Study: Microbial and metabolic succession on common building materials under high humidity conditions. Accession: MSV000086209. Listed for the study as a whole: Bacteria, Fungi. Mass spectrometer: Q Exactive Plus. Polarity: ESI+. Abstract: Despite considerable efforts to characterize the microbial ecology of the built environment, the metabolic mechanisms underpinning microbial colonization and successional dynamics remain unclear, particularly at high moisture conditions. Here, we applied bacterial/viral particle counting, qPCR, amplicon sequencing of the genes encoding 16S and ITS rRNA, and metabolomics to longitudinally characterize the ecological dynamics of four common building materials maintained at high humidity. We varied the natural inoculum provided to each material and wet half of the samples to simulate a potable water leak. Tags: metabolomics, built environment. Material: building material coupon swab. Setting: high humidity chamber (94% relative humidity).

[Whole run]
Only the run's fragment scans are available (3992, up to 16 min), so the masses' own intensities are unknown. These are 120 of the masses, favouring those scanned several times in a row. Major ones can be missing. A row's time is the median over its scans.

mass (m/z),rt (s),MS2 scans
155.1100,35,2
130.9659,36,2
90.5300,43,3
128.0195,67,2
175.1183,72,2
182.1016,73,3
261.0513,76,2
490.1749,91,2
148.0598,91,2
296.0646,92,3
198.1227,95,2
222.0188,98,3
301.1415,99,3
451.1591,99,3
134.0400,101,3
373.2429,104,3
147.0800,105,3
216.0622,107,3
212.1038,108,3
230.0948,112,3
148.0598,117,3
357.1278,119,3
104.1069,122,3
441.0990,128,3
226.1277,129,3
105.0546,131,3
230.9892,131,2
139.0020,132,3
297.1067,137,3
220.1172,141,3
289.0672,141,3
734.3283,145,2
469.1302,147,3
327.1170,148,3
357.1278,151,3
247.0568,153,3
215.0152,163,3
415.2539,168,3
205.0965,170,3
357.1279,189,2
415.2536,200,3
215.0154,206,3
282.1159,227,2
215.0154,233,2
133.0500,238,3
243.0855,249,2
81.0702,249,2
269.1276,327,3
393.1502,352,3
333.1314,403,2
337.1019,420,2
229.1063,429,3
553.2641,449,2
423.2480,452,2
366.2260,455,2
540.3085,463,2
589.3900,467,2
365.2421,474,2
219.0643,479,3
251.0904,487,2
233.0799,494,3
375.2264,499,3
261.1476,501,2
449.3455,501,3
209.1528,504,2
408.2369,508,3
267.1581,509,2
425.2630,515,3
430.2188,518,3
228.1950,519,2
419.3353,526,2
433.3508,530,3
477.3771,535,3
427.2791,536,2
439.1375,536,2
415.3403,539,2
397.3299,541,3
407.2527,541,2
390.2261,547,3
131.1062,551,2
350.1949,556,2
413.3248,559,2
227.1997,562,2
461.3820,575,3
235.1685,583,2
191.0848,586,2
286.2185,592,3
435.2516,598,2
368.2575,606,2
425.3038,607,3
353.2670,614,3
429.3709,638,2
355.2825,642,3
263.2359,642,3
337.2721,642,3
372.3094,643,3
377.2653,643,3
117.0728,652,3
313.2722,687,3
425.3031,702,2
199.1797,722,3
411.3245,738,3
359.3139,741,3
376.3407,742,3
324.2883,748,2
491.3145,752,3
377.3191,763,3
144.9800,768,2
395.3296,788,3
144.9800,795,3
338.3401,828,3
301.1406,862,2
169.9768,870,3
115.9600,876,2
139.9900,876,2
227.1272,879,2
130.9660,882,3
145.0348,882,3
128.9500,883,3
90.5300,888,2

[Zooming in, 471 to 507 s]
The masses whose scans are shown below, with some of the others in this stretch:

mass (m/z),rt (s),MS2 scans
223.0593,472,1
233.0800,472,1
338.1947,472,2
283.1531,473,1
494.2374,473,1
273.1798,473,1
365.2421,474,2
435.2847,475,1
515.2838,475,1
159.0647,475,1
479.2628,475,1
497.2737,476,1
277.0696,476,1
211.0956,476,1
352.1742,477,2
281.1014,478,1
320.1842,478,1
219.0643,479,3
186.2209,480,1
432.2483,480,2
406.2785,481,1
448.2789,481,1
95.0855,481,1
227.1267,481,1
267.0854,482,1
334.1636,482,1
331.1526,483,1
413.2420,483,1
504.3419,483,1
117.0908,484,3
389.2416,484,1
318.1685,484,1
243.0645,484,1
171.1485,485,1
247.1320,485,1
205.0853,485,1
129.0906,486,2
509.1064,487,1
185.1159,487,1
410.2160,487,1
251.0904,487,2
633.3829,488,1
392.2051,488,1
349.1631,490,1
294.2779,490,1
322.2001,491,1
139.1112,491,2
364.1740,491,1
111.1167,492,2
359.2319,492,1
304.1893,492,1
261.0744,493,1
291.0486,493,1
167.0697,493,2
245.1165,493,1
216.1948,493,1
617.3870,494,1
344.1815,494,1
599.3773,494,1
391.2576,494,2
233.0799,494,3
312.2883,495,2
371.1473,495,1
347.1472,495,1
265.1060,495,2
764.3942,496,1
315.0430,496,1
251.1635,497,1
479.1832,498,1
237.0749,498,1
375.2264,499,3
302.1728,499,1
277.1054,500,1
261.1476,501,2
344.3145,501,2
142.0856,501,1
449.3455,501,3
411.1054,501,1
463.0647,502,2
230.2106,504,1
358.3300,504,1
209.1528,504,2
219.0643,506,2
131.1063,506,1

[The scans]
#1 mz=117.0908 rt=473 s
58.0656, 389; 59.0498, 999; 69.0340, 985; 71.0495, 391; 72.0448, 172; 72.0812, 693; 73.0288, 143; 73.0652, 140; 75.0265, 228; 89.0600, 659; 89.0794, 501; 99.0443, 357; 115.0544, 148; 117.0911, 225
The ion is C6H13O2+. Confidence 0.97.
Peak formulas, by exact mass: 117.0911 C6H13O2+ precursor | 89.0600 C4H9O2+ (loss of C2H4) | 73.0652 C4H9O+ (loss of C2H4O) | 73.0288 C3H5O2+ (loss of C3H8) | 71.0495 C4H7O+ (loss of C2H6O) | 69.0340 C4H5O+ | 59.0498 C3H7O+ (loss of C3H6O)

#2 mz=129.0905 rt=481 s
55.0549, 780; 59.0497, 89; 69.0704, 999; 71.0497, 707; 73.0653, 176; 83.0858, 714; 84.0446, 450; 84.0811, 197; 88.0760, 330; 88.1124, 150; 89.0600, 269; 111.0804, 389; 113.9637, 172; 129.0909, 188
Mass differences fit H2O to 111.0804, CH2O2 to 83.0858, C2H4O2 to 69.0704. By mass alone: 111.0804 C7H11O+, 89.0600 C4H9O2+, 88.0760 C4H10NO+, 84.0811 C5H10N+, 84.0446 C4H6NO+, 83.0858 C6H11+, 73.0653 C4H9O+, 71.0497 C4H7O+, 69.0704 C5H9+, 59.0497 C3H7O+, 55.0549 C4H7+. Formula: undetermined. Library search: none.

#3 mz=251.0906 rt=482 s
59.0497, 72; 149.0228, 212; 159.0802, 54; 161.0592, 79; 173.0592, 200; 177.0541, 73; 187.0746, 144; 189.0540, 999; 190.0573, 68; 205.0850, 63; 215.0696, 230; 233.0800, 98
The ion is C13H15O5+. Confidence 1.00.
Peak formulas, by exact mass: 233.0800 C13H13O4+ (loss of H2O) | 215.0696 C13H11O3+ (loss of 2 H2O) | 205.0850 C12H13O3+ (loss of CH2O2) | 189.0540 C11H9O3+ (loss of C2H6O2) | 187.0746 C12H11O2+ (loss of CH2O2 + H2O) | 177.0541 C10H9O3+ (loss of C3H6O2) | 173.0592 C11H9O2+ (loss of C2H6O3) | 161.0592 C10H9O2+ (loss of C3H6O3) | 159.0802 C11H11O+ (loss of C2H4O4) | 149.0228 C8H5O3+ | 59.0497 C3H7O+

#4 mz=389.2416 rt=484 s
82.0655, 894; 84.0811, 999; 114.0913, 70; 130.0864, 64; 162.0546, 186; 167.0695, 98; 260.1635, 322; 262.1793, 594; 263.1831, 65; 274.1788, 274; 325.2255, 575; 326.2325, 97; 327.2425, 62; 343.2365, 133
Likely formula C22H32N2O4 ([M+H]+, ion C22H33N2O4+). Confidence 0.81.
Peak formulas, by exact mass: 343.2365 C21H31N2O2+ (loss of CH2O2) | 327.2425 C21H31N2O+ (loss of CH2O3) | 325.2255 C18H31NO4+• | 274.1788 C17H24NO2+ | 262.1793 C16H24NO2+ | 260.1635 C16H22NO2+ | 167.0695 C9H11O3+ | 162.0546 C9H8NO2+ | 130.0864 C6H12NO2+ | 114.0913 C6H12NO+ | 84.0811 C5H10N+ | 82.0655 C5H8N+

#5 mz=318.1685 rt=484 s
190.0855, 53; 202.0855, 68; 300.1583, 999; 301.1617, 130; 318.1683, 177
The ion is C18H24NO4+. Confidence 1.00.
Peak formulas, by exact mass: 318.1683 C18H24NO4+ precursor | 300.1583 C18H22NO3+ (loss of H2O) | 202.0855 C12H12NO2+ | 190.0855 C11H12NO2+

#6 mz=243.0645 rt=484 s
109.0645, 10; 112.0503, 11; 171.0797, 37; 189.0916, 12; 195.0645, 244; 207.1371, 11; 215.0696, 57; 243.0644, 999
Tentative composition C14H11O4+.

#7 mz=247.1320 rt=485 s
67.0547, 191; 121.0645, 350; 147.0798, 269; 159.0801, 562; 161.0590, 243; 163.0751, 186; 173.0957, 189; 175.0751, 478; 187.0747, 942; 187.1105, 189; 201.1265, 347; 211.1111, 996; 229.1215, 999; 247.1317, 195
The ion is C15H19O3+. Confidence 1.00.
Peak formulas, by exact mass: 247.1317 C15H19O3+ precursor | 229.1215 C15H17O2+ (loss of H2O) | 211.1111 C15H15O+ (loss of 2 H2O) | 201.1265 C14H17O+ (loss of CH2O2) | 187.0747 C12H11O2+ (loss of C3H8O) | 175.0751 C11H11O2+ (loss of C4H8O) | 173.0957 C12H13O+ (loss of C3H6O2) | 163.0751 C10H11O2+ (loss of C5H8O) | 161.0590 C10H9O2+ (loss of C5H10O) | 159.0801 C11H11O+ (loss of C4H8O2) | 147.0798 C10H11O+ | 121.0645 C8H9O+ | 67.0547 C5H7+

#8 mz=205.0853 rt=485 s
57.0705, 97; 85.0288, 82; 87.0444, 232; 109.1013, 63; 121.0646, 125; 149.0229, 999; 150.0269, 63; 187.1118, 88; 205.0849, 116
The ion is C12H13O3+. Confidence 1.00.
Peak formulas, by exact mass: 205.0849 C12H13O3+ precursor | 149.0229 C8H5O3+ (loss of C4H8) | 121.0646 C8H9O+ (loss of C4H4O2) | 87.0444 C4H7O2+ | 85.0288 C4H5O2+ | 57.0705 C4H9+

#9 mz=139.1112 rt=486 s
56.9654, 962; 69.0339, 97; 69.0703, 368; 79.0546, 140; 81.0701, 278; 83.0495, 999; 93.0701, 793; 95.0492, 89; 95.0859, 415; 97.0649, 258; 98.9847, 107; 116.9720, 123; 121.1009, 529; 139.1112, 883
The ion is C9H15O+. Confidence 1.00.
Peak formulas, by exact mass: 139.1112 C9H15O+ precursor | 121.1009 C9H13+ (loss of H2O) | 97.0649 C6H9O+ (loss of C3H6) | 95.0859 C7H11+ (loss of C2H4O) | 95.0492 C6H7O+ (loss of C3H8) | 93.0701 C7H9+ (loss of C2H6O) | 83.0495 C5H7O+ (loss of C4H8) | 81.0701 C6H9+ (loss of C3H6O) | 79.0546 C6H7+ (loss of C3H8O) | 69.0703 C5H9+ (loss of C4H6O) | 69.0339 C4H5O+ (loss of C5H10)

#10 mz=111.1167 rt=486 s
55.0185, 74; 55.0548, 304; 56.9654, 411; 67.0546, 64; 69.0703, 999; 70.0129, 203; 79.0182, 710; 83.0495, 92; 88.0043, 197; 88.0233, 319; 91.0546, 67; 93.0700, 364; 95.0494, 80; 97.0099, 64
Tentative composition C8H15+. A better scan would help confirm this.

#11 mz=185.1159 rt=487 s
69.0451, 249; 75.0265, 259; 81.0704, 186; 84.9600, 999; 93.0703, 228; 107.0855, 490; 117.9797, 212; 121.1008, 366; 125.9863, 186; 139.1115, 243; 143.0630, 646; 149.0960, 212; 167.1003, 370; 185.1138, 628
Mass differences fit 2 H2O to 149.0960, CH2O2 to 139.1115, CH2O2 + H2O to 121.1008. By mass alone: 139.1115 C9H15O+, 121.1008 C9H13+, 107.0855 C8H11+, 93.0703 C7H9+, 81.0704 C6H9+. Formula: undetermined. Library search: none.

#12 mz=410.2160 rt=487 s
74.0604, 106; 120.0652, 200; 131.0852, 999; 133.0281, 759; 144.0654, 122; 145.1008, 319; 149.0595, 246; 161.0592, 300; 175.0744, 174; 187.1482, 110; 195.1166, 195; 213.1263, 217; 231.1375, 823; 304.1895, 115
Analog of Berkedrimane B (CC(=O)NC(C(=O)OC1CCC(C)(C)C2CC=C3C(=O)OCC3(O)C12C)C(C)C); mass difference +1.9793, +O -CH2. (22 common, 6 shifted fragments) That gives C21H31NO7 ([M+H]+). The link is tentative.
Peak formulas, by exact mass: 231.1375 C15H19O2+ | 213.1263 C15H17O+ | 195.1166 C15H15+ | 187.1482 C14H19+ | 175.0744 C11H11O2+ | 161.0592 C10H9O2+ | 149.0595 C9H9O2+ | 145.1008 C11H13+ | 144.0654 C6H10NO3+ | 133.0281 C8H5O2+ | 131.0852 C10H11+ | 120.0652 C4H10NO3+ | 74.0604 C3H8NO+

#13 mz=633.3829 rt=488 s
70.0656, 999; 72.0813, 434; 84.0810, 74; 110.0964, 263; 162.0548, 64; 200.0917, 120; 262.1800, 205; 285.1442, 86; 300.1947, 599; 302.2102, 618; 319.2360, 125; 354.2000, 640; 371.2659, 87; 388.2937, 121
By mass alone: 110.0964 C7H12N+, 84.0810 C5H10N+, 72.0813 C4H10N+, 70.0656 C4H8N+. Tentative formulas, best first: C33H53N4O8+, score 0.15. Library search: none.

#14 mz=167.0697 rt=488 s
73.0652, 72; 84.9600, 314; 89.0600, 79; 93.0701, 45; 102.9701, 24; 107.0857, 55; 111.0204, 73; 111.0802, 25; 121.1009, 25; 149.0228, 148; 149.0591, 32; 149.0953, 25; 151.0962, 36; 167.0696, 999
Likely formula C9H10O3 ([M+H]+, ion C9H11O3+).

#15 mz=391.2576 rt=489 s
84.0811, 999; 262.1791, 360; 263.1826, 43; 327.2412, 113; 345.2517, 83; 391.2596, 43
The ion is C22H35N2O4+. Confidence 0.96.
Peak formulas, by exact mass: 391.2596 C22H35N2O4+ precursor | 262.1791 C16H24NO2+ | 84.0811 C5H10N+

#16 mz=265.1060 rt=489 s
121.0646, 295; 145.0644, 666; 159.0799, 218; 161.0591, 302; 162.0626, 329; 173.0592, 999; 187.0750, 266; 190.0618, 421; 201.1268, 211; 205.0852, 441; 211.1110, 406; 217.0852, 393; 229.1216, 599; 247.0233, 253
Likely formula C14H16O5 ([M+H]+, ion C14H17O5+). Confidence 0.96.
Peak formulas, by exact mass: 217.0852 C13H13O3+ (loss of CH4O2) | 205.0852 C12H13O3+ (loss of C2H4O2) | 190.0618 C11H10O3+• | 187.0750 C12H11O2+ (loss of C2H6O3) | 173.0592 C11H9O2+ (loss of C3H8O3) | 161.0591 C10H9O2+ | 159.0799 C11H11O+ | 145.0644 C10H9O+ | 121.0646 C8H9O+

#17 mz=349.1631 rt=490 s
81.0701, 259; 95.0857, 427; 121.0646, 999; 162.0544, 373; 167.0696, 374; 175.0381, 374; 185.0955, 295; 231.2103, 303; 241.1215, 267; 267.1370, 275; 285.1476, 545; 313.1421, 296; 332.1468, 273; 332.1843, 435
Likely formula C19H24O6 ([M+H]+, ion C19H25O6+). Confidence 0.91.
Possible structures for C19H24O6 [M+H]+ (probability): xanthanthusin E, CC(C)C1=C(O)C(C(=O)O)=C(C2(C)CCCC(C)(C)C2=O)C(=O)C1=O (5%) | Abybetaomicin H, CC1CC(C)C(=O)C2=C3OC4C(C)CC3(OC2=O)C(CCC1=O)C4O (5%) | other (90%)
Peak formulas, by exact mass: 313.1421 C19H21O4+ (loss of 2 H2O) | 285.1476 C18H21O3+ (loss of CH2O2 + H2O) | 267.1370 C18H19O2+ | 241.1215 C16H17O2+ | 185.0955 C13H13O+ | 175.0381 C10H7O3+ | 167.0696 C9H11O3+ | 121.0646 C8H9O+ | 95.0857 C7H11+ | 81.0701 C6H9+

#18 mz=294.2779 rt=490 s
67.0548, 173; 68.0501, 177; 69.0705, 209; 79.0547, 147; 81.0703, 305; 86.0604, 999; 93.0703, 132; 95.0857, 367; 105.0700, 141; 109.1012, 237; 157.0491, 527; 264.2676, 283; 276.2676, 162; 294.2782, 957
The ion is C19H36NO+. Confidence 0.97.
Peak formulas, by exact mass: 294.2782 C19H36NO+ precursor | 276.2676 C19H34N+ (loss of H2O) | 264.2676 C18H34N+ (loss of CH2O) | 109.1012 C8H13+ | 105.0700 C8H9+ | 95.0857 C7H11+ | 93.0703 C7H9+ | 86.0604 C4H8NO+ | 81.0703 C6H9+ | 79.0547 C6H7+ | 69.0705 C5H9+ | 68.0501 C4H6N+ | 67.0548 C5H7+

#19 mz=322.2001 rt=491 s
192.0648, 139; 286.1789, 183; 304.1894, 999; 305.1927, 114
Likely formula C18H27NO4 ([M+H]+, ion C18H28NO4+). Confidence 0.89.
Peak formulas, by exact mass: 304.1894 C18H26NO3+ (loss of H2O) | 286.1789 C18H24NO2+ (loss of 2 H2O) | 192.0648 C10H10NO3+

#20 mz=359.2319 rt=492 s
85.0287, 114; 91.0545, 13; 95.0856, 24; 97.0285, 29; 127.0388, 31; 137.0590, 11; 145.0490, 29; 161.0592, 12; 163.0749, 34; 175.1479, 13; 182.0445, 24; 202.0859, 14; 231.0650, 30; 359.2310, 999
Tentative formulas, best first: C21H31N2O3+, score 0.88. The first would be C21H30N2O3 as [M+H]+. If C21H31N2O3+: peaks explained: 202.0859 C12H12NO2+, 175.1479 C13H19+, 163.0749 C10H11O2+, 161.0592 C10H9O2+, 137.0590 C8H9O2+, 127.0388 C6H7O3+, 97.0285 C5H5O2+, 95.0856 C7H11+, 91.0545 C7H7+, 85.0287 C4H5O2+. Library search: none.

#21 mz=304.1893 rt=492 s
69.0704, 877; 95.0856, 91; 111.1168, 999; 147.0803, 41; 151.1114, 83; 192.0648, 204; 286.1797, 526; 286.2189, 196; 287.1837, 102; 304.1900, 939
Comes out with scan 19, and together they fit one molecule, C18H27NO4, as [M+H]+ there and [M+H-H2O]+ here. So this ion is probably C18H26NO3+.
Peak formulas, by exact mass: 304.1900 C18H26NO3+ precursor | 286.1797 C18H24NO2+ (loss of H2O) | 192.0648 C10H10NO3+ | 151.1114 C10H15O+ | 147.0803 C10H11O+ | 111.1168 C8H15+ | 95.0856 C7H11+ | 69.0704 C5H9+

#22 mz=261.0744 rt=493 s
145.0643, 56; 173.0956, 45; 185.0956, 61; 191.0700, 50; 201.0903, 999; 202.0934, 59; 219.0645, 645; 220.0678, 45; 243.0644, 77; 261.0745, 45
The ion is C14H13O5+. Confidence 0.99.
Peak formulas, by exact mass: 261.0745 C14H13O5+ precursor | 243.0644 C14H11O4+ (loss of H2O) | 219.0645 C12H11O4+ (loss of C2H2O) | 191.0700 C11H11O3+ (loss of C3H2O2) | 173.0956 C12H13O+ (loss of C2O4) | 145.0643 C10H9O+

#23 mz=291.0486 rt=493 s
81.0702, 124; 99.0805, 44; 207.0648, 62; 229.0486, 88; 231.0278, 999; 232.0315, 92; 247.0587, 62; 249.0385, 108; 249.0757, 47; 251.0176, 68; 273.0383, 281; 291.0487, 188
Likely formula C14H10O7 ([M+H]+, ion C14H11O7+). Confidence 0.91.
Possible structures for C14H10O7 [M+H]+ (probability): CC(=O)C=Cc1coc2cc(O)c(O)c(C(=O)O)c2c1=O (12%) | Citromycetin, Cc1cc(=O)c2c(o1)-c1c(cc(O)c(O)c1C(=O)O)OC2 (4%) | CC(=O)C=C(O)c1coc2cc(O)cc(C(=O)O)c2c1=O (in silico) (4%) | other (80%)
Peak formulas, by exact mass: 291.0487 C14H11O7+ precursor | 273.0383 C14H9O6+ (loss of H2O) | 251.0176 C11H7O7+ (loss of C3H4) | 249.0385 C12H9O6+ (loss of C2H2O) | 231.0278 C12H7O5+ (loss of C2H4O2) | 229.0486 C13H9O4+ (loss of CH2O3) | 207.0648 C11H11O4+ (loss of C3O3)

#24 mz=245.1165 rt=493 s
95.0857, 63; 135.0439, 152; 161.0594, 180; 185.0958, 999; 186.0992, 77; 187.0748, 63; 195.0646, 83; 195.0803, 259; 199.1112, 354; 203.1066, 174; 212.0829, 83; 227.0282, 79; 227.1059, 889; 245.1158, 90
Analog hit: 8-hydroxy-3-(4-oxopentyl)-3,4-dihydroisochromen-1-one | CC(=O)CCCC1Cc2cccc(O)c2C(=O)O1 | [M+H-H2O]+ | delta +14.0157 | +CH2. (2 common, 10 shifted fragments) Ion formula C15H17O3+. Most simply one more CH2 (methylated form or homolog), position undetermined. Treat the relationship as a lead only.
Peak formulas, by exact mass: 245.1158 C15H17O3+ precursor | 227.1059 C15H15O2+ (loss of H2O) | 203.1066 C13H15O2+ (loss of C2H2O) | 199.1112 C14H15O+ (loss of CH2O2) | 195.0803 C14H11O+ | 187.0748 C12H11O2+ (loss of C3H6O) | 185.0958 C13H13O+ (loss of C2H4O2) | 161.0594 C10H9O2+ (loss of C5H8O) | 135.0439 C8H7O2+

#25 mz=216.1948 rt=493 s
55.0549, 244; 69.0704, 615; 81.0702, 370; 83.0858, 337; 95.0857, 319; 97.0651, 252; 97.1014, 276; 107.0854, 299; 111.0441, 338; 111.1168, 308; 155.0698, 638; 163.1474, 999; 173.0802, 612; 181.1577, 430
Likely formula C12H22O2 ([M+NH4]+, ion C12H26NO2+). Confidence 0.94.
Possible structures for C12H22O2 [M+NH4]+ (probability): gamma-Dodecalactone, CCCCCCCCC1CCC(=O)O1 (6%) | 5-heptyl-3-methyloxolan-2-one, CCCCCCCC1CC(C)C(=O)O1 (5%) | 10-Methylundecan-4-olide, CC(C)CCCCCC1CCC(=O)O1 (3%) | other (86%)
Peak formulas, by exact mass: 181.1577 C12H21O+ (loss of H2O + NH3) | 163.1474 C12H19+ (loss of 2 H2O + NH3) | 111.1168 C8H15+ | 107.0854 C8H11+ | 97.1014 C7H13+ | 97.0651 C6H9O+ | 95.0857 C7H11+ | 83.0858 C6H11+ | 81.0702 C6H9+ | 69.0704 C5H9+ | 55.0549 C4H7+

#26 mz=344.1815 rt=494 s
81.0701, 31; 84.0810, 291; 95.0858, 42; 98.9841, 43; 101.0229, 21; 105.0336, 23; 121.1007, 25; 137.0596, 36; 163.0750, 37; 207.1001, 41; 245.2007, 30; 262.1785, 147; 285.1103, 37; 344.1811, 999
Comes out with scan 19, and the two masses fit one molecule, C18H27NO4, as [M+H]+ there and [M+Na]+ here. The ion is then C18H27NNaO4+.
Peak formulas, by exact mass: 344.1811 C18H27NNaO4+ precursor | 285.1103 C15H18NaO4+ (loss of C3H9N) | 262.1785 C14H25NNaO2+ (loss of C4H2O2) | 163.0750 C10H11O2+ | 137.0596 C8H9O2+ | 121.1007 C9H13+ | 105.0336 C7H5O+ | 101.0229 C4H5O3+ | 95.0858 C7H11+ | 84.0810 C5H10N+ | 81.0701 C6H9+

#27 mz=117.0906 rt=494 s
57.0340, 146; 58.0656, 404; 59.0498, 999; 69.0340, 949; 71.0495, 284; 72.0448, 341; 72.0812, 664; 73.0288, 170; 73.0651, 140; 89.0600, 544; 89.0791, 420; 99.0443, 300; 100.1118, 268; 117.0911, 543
The ion is C6H13O2+. Confidence 0.97.
Peak formulas, by exact mass: 117.0911 C6H13O2+ precursor | 89.0600 C4H9O2+ (loss of C2H4) | 73.0651 C4H9O+ (loss of C2H4O) | 73.0288 C3H5O2+ (loss of C3H8) | 71.0495 C4H7O+ (loss of C2H6O) | 69.0340 C4H5O+ | 59.0498 C3H7O+ (loss of C3H6O) | 57.0340 C3H5O+ (loss of C3H8O)

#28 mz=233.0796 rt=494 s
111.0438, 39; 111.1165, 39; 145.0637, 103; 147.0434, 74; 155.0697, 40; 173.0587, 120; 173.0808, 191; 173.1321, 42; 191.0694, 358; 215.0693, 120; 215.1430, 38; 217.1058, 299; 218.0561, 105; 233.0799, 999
The ion is C13H13O4+.

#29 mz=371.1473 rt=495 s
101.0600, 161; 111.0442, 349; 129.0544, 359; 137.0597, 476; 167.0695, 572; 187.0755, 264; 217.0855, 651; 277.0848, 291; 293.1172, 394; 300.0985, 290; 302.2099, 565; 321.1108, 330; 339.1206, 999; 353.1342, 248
Tentative composition C21H23O6+. Confidence 0.82.
Peak formulas, by exact mass: 321.1108 C20H17O4+ | 300.0985 C17H16O5+• | 293.1172 C19H17O3+ (loss of C2H6O3) | 277.0848 C18H13O3+ | 217.0855 C13H13O3+ | 187.0755 C12H11O2+ | 167.0695 C9H11O3+ | 137.0597 C8H9O2+ | 129.0544 C6H9O3+ | 111.0442 C6H7O2+ | 101.0600 C5H9O2+

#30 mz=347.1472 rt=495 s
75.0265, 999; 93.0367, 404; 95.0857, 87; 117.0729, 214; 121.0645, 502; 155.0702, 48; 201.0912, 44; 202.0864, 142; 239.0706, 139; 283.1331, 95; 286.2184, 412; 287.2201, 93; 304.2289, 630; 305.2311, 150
By mass alone: 121.0645 C8H9O+, 95.0857 C7H11+. Formula: undetermined. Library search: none.

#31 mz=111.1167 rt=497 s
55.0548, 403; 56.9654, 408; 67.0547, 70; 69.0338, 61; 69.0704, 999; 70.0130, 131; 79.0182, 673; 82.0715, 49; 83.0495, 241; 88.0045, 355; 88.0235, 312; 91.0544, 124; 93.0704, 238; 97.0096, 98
The ion is C8H15+. A better scan would help confirm this.

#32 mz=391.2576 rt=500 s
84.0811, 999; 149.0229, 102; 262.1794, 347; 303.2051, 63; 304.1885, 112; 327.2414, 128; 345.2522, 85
The ion is C22H35N2O4+. Confidence 0.96.
Peak formulas, by exact mass: 345.2522 C21H33N2O2+ (loss of CH2O2) | 327.2414 C21H31N2O+ (loss of CH2O2 + H2O) | 303.2051 C18H27N2O2+ (loss of C4H8O2) | 262.1794 C16H24NO2+ | 149.0229 C8H5O3+ | 84.0811 C5H10N+

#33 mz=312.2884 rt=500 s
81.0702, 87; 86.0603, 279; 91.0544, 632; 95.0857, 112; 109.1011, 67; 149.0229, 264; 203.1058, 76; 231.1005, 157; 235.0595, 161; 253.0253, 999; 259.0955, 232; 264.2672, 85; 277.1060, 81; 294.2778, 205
The ion is C19H38NO2+. Some main peaks are unassigned, so the spectrum may be mixed.

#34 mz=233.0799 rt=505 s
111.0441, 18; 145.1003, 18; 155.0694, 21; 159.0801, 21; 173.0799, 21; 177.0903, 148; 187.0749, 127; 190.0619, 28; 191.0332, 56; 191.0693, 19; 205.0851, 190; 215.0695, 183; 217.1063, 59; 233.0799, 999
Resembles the [M+H]+ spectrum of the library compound (Cc1oc(=O)c2c(O)cc(O)c(C=O)c2c1C, m/z 235.0601); the precursor differs by +CH2 -O. (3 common, 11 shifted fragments) Likely C13H12O4, observed as [M+H]+. The link is tentative.
Peak formulas, by exact mass: 233.0799 C13H13O4+ precursor | 215.0695 C13H11O3+ (loss of H2O) | 205.0851 C12H13O3+ (loss of CO) | 191.0693 C11H11O3+ (loss of C2H2O) | 191.0332 C10H7O4+ (loss of C3H6) | 190.0619 C11H10O3+• | 187.0749 C12H11O2+ (loss of CH2O2) | 177.0903 C11H13O2+ (loss of C2O2) | 159.0801 C11H11O+ (loss of C2H2O3)

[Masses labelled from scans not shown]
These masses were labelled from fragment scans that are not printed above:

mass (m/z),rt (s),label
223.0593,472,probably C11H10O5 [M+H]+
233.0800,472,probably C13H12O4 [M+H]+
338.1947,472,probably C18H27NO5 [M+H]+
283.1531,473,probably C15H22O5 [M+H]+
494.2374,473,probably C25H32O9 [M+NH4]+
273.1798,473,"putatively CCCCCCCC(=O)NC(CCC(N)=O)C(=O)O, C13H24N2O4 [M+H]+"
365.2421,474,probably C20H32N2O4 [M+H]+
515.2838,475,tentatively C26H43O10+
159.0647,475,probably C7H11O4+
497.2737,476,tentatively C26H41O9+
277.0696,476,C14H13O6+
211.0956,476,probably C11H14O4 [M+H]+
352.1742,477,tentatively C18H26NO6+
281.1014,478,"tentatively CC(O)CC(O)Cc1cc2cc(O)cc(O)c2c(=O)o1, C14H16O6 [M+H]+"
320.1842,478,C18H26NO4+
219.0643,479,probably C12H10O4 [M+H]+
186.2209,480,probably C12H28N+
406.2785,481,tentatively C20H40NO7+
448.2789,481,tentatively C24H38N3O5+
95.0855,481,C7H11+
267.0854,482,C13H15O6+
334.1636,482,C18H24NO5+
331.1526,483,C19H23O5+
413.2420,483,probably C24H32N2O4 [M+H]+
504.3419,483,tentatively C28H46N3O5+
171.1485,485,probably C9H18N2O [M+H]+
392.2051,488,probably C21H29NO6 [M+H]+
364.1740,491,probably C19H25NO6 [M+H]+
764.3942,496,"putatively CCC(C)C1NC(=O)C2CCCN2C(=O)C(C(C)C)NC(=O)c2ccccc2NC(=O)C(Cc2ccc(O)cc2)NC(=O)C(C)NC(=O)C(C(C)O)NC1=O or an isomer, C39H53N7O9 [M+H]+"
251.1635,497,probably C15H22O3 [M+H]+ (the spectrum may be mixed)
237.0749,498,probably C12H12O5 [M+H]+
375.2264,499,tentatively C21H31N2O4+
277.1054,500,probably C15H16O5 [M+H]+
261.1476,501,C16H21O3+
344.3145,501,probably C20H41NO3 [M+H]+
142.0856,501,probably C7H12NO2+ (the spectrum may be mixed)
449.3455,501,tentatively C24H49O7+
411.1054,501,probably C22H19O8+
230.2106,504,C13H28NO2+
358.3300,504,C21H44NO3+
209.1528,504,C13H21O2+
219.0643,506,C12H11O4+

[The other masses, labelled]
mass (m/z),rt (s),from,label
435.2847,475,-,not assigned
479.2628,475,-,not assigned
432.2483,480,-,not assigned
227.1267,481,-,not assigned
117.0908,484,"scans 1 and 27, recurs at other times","C6H13O2+ (perhaps background, or a peak's tail)"
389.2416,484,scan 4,probably C22H32N2O4 [M+H]+
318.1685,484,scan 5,C18H24NO4+
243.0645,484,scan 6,tentatively C14H11O4+
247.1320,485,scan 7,C15H19O3+
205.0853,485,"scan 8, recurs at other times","C12H13O3+ (perhaps background, or a peak's tail)"
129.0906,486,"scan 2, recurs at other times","not assigned (perhaps background, or a peak's tail)"
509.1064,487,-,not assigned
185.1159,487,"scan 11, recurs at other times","not assigned (perhaps background, or a peak's tail)"
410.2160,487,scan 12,probably C21H31NO7 [M+H]+
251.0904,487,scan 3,C13H15O5+
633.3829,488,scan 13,not assigned
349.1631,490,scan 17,probably C19H24O6 [M+H]+
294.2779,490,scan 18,C19H36NO+
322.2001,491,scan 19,probably C18H27NO4 [M+H]+
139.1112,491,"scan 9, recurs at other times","C9H15O+ (perhaps background, or a peak's tail)"
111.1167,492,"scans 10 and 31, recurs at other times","tentatively C8H15+ (perhaps background, or a peak's tail)"
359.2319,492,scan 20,not assigned
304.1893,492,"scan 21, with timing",probably [M+H-H2O]+ of the molecule that gives 322.2001 (C18H27NO4)
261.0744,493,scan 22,C14H13O5+
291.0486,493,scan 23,probably C14H10O7 [M+H]+
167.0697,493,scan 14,probably C9H10O3 [M+H]+
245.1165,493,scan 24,C15H17O3+
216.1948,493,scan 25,probably C12H22O2 [M+NH4]+
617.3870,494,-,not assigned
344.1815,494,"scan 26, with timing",probably [M+Na]+ of the molecule that gives 322.2001 (C18H27NO4)
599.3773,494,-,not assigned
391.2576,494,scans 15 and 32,C22H35N2O4+
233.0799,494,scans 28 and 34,probably C13H12O4 [M+H]+
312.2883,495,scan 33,probably C19H38NO2+ (the spectrum may be mixed)
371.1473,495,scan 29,tentatively C21H23O6+
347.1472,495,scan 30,not assigned
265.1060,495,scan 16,probably C14H16O5 [M+H]+
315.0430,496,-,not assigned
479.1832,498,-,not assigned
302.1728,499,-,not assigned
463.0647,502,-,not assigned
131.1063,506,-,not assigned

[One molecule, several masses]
- At 491 s, 3 masses probably come from one molecule, C18H27NO4: 322.2001 [M+H]+, 344.1815 [M+Na]+ and 304.1893 [M+H-H2O]+.